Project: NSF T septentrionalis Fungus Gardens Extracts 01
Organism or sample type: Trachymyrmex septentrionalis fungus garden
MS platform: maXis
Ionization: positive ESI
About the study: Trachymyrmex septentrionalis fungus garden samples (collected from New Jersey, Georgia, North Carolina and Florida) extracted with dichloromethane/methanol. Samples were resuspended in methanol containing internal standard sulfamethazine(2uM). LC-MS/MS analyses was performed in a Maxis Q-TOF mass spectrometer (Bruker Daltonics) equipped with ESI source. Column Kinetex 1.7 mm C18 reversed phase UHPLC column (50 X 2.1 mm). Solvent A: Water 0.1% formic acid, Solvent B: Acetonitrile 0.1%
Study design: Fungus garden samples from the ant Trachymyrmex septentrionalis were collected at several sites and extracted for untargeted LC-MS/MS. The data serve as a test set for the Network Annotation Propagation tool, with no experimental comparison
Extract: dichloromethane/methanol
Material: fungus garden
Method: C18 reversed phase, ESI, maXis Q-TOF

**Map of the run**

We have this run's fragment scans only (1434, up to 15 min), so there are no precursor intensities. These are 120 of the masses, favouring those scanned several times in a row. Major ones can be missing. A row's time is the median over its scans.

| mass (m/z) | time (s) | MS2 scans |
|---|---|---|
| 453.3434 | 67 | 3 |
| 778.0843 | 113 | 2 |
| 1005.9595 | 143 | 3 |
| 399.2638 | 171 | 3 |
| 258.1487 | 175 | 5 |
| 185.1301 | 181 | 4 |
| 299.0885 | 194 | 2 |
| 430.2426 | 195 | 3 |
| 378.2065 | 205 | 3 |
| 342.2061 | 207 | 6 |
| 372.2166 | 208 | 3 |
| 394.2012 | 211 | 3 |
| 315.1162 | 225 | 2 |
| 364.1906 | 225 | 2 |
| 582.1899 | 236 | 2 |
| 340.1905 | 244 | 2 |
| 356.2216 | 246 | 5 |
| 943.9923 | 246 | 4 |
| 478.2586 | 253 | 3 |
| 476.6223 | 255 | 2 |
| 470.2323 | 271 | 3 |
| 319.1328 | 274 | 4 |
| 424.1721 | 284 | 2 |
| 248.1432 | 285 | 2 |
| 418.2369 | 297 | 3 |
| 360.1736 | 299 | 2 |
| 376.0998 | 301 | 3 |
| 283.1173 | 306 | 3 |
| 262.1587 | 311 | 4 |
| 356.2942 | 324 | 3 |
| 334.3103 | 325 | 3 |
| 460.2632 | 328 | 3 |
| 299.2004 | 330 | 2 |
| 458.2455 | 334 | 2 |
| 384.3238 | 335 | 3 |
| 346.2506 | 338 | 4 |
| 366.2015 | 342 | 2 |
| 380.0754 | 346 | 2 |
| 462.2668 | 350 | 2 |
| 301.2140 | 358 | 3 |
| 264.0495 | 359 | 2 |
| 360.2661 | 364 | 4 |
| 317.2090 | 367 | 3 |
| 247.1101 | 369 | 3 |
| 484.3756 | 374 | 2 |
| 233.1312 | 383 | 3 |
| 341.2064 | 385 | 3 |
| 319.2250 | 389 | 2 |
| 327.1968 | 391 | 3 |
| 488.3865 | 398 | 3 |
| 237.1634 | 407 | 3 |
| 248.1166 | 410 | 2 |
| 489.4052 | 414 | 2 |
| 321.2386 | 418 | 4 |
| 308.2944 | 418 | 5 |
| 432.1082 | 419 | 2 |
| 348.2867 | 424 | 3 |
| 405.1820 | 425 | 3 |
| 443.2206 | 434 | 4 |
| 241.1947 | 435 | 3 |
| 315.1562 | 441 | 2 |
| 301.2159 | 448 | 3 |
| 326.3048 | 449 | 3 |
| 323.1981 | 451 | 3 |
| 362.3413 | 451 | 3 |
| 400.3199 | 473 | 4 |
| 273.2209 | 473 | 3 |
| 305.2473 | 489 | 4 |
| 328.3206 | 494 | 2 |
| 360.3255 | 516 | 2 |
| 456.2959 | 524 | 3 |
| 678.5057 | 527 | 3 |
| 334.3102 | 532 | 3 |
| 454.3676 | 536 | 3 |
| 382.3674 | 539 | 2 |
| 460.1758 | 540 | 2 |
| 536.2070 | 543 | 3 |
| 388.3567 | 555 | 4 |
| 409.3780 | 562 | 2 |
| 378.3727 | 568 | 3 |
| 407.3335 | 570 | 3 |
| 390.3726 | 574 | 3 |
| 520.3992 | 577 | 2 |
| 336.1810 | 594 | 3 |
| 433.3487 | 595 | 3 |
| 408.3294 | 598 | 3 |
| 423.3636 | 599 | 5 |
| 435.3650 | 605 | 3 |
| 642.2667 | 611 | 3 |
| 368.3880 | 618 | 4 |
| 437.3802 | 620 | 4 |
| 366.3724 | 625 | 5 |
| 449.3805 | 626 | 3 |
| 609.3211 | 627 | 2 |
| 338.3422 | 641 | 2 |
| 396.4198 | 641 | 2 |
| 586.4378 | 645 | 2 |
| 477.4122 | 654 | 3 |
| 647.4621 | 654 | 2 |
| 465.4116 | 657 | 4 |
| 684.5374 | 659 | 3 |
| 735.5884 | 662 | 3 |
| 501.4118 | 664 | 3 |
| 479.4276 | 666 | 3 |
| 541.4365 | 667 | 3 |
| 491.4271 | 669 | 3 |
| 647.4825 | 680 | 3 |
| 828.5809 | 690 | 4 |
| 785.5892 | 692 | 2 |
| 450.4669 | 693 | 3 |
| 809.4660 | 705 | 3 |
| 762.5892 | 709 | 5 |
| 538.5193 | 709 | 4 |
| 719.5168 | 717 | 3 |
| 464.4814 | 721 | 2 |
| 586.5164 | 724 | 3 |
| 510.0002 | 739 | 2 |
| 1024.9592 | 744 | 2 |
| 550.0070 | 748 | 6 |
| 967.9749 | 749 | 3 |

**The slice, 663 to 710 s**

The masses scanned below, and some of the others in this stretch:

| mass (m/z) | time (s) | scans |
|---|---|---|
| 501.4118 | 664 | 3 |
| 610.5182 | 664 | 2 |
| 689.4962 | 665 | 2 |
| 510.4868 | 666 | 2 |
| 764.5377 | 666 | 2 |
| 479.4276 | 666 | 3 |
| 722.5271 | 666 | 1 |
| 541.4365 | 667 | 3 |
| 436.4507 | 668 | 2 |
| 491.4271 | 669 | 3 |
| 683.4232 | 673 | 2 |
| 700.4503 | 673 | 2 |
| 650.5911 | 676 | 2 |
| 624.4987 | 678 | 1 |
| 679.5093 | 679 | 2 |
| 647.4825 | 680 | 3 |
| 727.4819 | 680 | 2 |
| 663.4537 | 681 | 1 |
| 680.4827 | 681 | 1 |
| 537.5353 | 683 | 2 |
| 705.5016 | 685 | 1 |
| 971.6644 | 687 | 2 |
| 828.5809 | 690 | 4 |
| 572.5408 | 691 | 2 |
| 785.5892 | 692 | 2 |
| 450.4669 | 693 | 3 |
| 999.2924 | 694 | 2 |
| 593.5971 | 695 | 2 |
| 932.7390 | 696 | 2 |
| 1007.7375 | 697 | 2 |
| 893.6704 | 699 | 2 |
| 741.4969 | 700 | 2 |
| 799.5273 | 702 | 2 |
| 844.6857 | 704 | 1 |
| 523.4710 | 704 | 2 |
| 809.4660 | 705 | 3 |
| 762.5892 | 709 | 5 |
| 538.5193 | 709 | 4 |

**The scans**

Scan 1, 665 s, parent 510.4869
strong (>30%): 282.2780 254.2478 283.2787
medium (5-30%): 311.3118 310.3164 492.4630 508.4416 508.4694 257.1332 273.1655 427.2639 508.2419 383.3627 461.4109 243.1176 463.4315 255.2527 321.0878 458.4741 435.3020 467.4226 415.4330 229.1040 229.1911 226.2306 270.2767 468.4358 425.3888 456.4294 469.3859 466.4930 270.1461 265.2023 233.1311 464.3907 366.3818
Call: Tentative composition C32H64NO3+.

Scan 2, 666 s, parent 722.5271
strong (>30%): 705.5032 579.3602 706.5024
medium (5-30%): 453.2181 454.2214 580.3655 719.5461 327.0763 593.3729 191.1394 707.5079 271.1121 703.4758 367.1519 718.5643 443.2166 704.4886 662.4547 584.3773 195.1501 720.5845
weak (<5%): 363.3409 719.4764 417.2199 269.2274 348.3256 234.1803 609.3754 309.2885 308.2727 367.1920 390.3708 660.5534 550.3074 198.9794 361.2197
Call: Tentative composition C45H73NO4P+. Another ion of the same compound would help confirm this.
Peak formulas, by exact mass:
- 269.2274 = C20H29+
- 271.1121 = C20H15O+
- 327.0763 = C18H16O4P+
- 348.3256 = C23H42NO+
- 390.3708 = C26H48NO+
- 417.2199 = C24H34O4P+
- 453.2181 = C27H34O4P+
- 579.3602 = C36H52O4P+
- 593.3729 = C37H54O4P+
- 705.5032 = C45H70O4P+

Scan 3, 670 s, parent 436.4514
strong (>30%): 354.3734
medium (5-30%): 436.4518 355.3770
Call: Likely formula C29H57NO ([M+H]+, ion C29H58NO+).
Peak formulas, by exact mass:
- 354.3734 = C23H48NO+
- 436.4518 = C29H58NO+ precursor
Possible structures for C29H57NO [M+H]+ (probability):
- N-cyclohexyl-N-methyldocosanamide, CCCCCCCCCCCCCCCCCCCCCC(=O)N(C)C1CCCCC1 (10%)
- CCCCCCCCCCCCCCCCCCCCCCC(=O)NC1CCCCC1 (in silico) (8%)
- none of these (82%)

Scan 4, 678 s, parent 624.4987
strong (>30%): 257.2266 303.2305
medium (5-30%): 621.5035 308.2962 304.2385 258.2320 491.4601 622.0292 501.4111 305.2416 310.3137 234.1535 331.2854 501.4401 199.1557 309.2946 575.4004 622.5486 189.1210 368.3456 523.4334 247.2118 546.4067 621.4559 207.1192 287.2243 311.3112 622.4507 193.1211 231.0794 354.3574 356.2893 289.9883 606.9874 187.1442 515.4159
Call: Tentative composition C40H66NO4+.
Peak formulas, by exact mass:
- 193.1211 = C12H17O2+
- 231.0794 = C17H11O+
- 257.2266 = C19H29+
- 303.2305 = C20H31O2+
- 304.2385 = C20H32O2+•
- 331.2854 = C19H39O4+
- 491.4601 = C36H59+

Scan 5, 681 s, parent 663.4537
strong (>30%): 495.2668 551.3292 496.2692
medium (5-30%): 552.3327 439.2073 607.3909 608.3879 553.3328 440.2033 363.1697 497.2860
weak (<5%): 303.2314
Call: Level 2: Tris(2,4-di-tert-butylphenyl)phosphate | C42H63O4P | [M+H]+ | CC(C)(C)c1ccc(OP(=O)(Oc2ccc(C(C)(C)C)cc2C(C)(C)C)Oc2ccc(C(C)(C)C)cc2C(C)(C)C)c(C(C)(C)C)c1 A positional isomer or stereoisomer could give the same spectrum.
Peak formulas, by exact mass:
- 495.2668 = C30H40O4P+
- 551.3292 = C34H48O4P+
- 607.3909 = C38H56O4P+

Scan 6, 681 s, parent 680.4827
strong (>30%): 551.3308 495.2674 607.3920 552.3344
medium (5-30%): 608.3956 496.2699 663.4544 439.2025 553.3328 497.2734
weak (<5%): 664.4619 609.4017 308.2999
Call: Comes out with scan 5, and the two masses fit one molecule, C42H63O4P, as [M+H]+ there and [M+NH4]+ here. So this ion is probably C42H67NO4P+.
Peak formulas, by exact mass:
- 439.2025 = C26H32O4P+
- 495.2674 = C30H40O4P+
- 607.3920 = C38H56O4P+
- 663.4544 = C42H64O4P+

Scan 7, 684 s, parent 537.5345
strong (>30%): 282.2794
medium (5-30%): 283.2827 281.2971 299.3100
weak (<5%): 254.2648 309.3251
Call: Likely formula C34H68N2O2 ([M+H]+, ion C34H69N2O2+). A better scan would help confirm this.
Peak formulas, by exact mass:
- 282.2794 = C18H36NO+
Possible structures for C34H68N2O2 [M+H]+ (probability):
- N-[2-(hexadecanoylamino)ethyl]hexadecanamide, CCCCCCCCCCCCCCCC(=O)NCCNC(=O)CCCCCCCCCCCCCCC (45%)
- none of these (55%)

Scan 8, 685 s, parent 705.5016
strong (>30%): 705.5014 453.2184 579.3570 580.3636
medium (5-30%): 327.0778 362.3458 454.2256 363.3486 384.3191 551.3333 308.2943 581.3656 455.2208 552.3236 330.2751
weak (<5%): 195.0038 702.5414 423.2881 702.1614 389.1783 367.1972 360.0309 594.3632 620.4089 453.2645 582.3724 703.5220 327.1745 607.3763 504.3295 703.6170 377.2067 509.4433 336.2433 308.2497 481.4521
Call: Tentative composition C45H70O4P+.
Peak formulas, by exact mass:
- 327.0778 = C18H16O4P+
- 327.1745 = C24H23O+
- 453.2184 = C27H34O4P+
- 454.2256 = C27H35O4P+•
- 579.3570 = C36H52O4P+
- 705.5014 = C45H70O4P+ precursor
Possible structures for C45H69O4P [M+H]+ (probability):
- tris(4-nonylphenyl) phosphate, CCCCCCCCCc1ccc(OP(=O)(Oc2ccc(CCCCCCCCC)cc2)Oc2ccc(CCCCCCCCC)cc2)cc1 (9%)
- tris(2-nonylphenyl) phosphate, CCCCCCCCCc1ccccc1OP(=O)(Oc1ccccc1CCCCCCCCC)Oc1ccccc1CCCCCCCCC (4%)
- none of these (87%)

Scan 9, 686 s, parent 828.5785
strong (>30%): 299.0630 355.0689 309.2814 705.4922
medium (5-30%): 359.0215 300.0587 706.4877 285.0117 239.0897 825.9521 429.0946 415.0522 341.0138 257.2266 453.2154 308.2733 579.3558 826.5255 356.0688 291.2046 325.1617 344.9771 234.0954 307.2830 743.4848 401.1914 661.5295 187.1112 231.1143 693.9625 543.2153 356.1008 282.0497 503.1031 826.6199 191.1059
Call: Likely siloxane background ion. A better scan would help confirm this.

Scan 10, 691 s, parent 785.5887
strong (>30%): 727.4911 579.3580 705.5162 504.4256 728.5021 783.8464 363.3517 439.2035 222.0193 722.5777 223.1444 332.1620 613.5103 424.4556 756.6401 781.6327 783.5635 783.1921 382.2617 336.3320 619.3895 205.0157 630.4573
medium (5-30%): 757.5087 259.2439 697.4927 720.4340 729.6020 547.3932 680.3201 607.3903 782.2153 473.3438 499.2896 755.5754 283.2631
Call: Tentative composition C44H83NO8P+. The selected precursor is its M+1 isotope peak.

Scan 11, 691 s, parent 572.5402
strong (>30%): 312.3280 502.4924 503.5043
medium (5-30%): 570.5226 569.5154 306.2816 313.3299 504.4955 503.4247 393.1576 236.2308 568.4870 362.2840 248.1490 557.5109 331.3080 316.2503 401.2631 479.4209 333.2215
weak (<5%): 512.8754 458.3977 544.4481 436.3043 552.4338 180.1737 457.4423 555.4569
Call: Tentative composition C38H70NO2+.

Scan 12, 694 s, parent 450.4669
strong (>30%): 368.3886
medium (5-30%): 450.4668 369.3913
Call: Likely formula C30H59NO ([M+H]+, ion C30H60NO+).
Peak formulas, by exact mass:
- 368.3886 = C24H50NO+
- 450.4668 = C30H60NO+ precursor
Possible structures for C30H59NO [M+H]+ (probability):
- CCCCCCCCCCCCCCCCCCCCCCCC(=O)NC1CCCCC1 (in silico) (10%)
- none of these (90%)

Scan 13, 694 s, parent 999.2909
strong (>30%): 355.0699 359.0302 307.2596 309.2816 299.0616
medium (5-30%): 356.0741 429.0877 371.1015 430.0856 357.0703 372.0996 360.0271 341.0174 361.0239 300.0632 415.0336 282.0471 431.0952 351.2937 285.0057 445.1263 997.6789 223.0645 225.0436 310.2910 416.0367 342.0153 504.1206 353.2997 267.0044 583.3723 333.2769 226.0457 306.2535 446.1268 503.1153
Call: Likely siloxane background ion.

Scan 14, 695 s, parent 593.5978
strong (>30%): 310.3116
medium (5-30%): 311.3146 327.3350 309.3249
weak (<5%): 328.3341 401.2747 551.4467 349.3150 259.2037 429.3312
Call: Likely formula C38H76N2O2 ([M+H]+, ion C38H77N2O2+). A better scan would help confirm this.
Peak formulas, by exact mass:
- 309.3249 = C20H41N2+
- 310.3116 = C20H40NO+
Possible structures for C38H76N2O2 [M+H]+ (probability):
- CCCCCCCCCCCCCCCCCC(=O)NCCNC(=O)CCCCCCCCCCCCCCCCC (35%)
- CC(C)CCCCCCCCCCCCCCC(=O)NCCNC(=O)CCCCCCCCCCCCCCC(C)C (4%)
- none of these (61%)

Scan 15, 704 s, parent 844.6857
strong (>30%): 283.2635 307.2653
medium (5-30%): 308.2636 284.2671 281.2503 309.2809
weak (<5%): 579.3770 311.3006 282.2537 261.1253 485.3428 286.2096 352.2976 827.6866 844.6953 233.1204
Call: Tentative composition C48H94NO10+. A better scan would help confirm this.
Peak formulas, by exact mass:
- 283.2635 = C18H35O2+
- 844.6953 = C48H94NO10+ precursor

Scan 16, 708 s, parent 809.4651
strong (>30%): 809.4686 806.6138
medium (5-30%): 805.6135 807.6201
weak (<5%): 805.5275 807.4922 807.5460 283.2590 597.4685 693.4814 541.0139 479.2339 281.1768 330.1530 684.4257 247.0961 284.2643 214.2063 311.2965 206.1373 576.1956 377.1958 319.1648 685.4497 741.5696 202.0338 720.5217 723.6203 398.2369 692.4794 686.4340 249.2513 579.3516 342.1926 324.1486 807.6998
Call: Tentative composition C41H70NaO14+. A better scan would help confirm this.

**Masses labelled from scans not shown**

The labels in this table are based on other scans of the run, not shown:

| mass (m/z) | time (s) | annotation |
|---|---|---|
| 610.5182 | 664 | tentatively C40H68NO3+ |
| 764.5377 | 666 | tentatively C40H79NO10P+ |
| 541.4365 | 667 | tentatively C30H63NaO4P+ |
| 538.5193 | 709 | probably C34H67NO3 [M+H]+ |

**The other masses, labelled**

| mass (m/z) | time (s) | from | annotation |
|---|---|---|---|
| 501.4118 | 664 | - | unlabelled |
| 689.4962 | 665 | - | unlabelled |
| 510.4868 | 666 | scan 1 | tentatively C32H64NO3+ |
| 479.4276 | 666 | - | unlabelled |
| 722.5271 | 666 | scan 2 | tentatively C45H73NO4P+ |
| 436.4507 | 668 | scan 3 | probably C29H57NO [M+H]+ |
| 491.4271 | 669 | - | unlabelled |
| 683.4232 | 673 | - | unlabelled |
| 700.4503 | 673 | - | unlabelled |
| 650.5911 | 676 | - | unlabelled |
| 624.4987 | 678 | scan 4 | tentatively C40H66NO4+ |
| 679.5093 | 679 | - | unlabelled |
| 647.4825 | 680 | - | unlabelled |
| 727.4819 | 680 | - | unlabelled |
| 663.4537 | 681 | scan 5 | putatively Tris(2,4-di-tert-butylphenyl)phosphate, C42H63O4P [M+H]+, usually a lab contaminant |
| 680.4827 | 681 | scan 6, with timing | probably [M+NH4]+ of the molecule that gives 663.4537 (putatively Tris(2,4-di-tert-butylphenyl)phosphate), usually a lab contaminant |
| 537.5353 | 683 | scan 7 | probably C34H68N2O2 [M+H]+ |
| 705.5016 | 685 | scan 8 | tentatively C45H70O4P+ |
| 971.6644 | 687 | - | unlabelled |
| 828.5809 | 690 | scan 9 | probably a siloxane background ion |
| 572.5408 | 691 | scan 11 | tentatively C38H70NO2+ |
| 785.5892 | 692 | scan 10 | perhaps an isotope peak of C44H83NO8P+ |
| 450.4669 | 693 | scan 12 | probably C30H59NO [M+H]+ |
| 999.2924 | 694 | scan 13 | probably a siloxane background ion |
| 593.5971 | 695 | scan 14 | probably C38H76N2O2 [M+H]+ |
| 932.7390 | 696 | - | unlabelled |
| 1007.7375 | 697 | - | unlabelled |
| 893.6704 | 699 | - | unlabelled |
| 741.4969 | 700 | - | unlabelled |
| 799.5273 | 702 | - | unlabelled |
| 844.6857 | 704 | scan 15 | tentatively C48H94NO10+ |
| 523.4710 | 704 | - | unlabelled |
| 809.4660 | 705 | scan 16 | tentatively C41H70NaO14+ |
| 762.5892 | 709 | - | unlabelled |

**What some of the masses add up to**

- At 681 s, 2 masses probably come from one molecule, putatively Tris(2,4-di-tert-butylphenyl)phosphate (C42H63O4P), usually a lab contaminant: 663.4537 [M+H]+ and 680.4827 [M+NH4]+.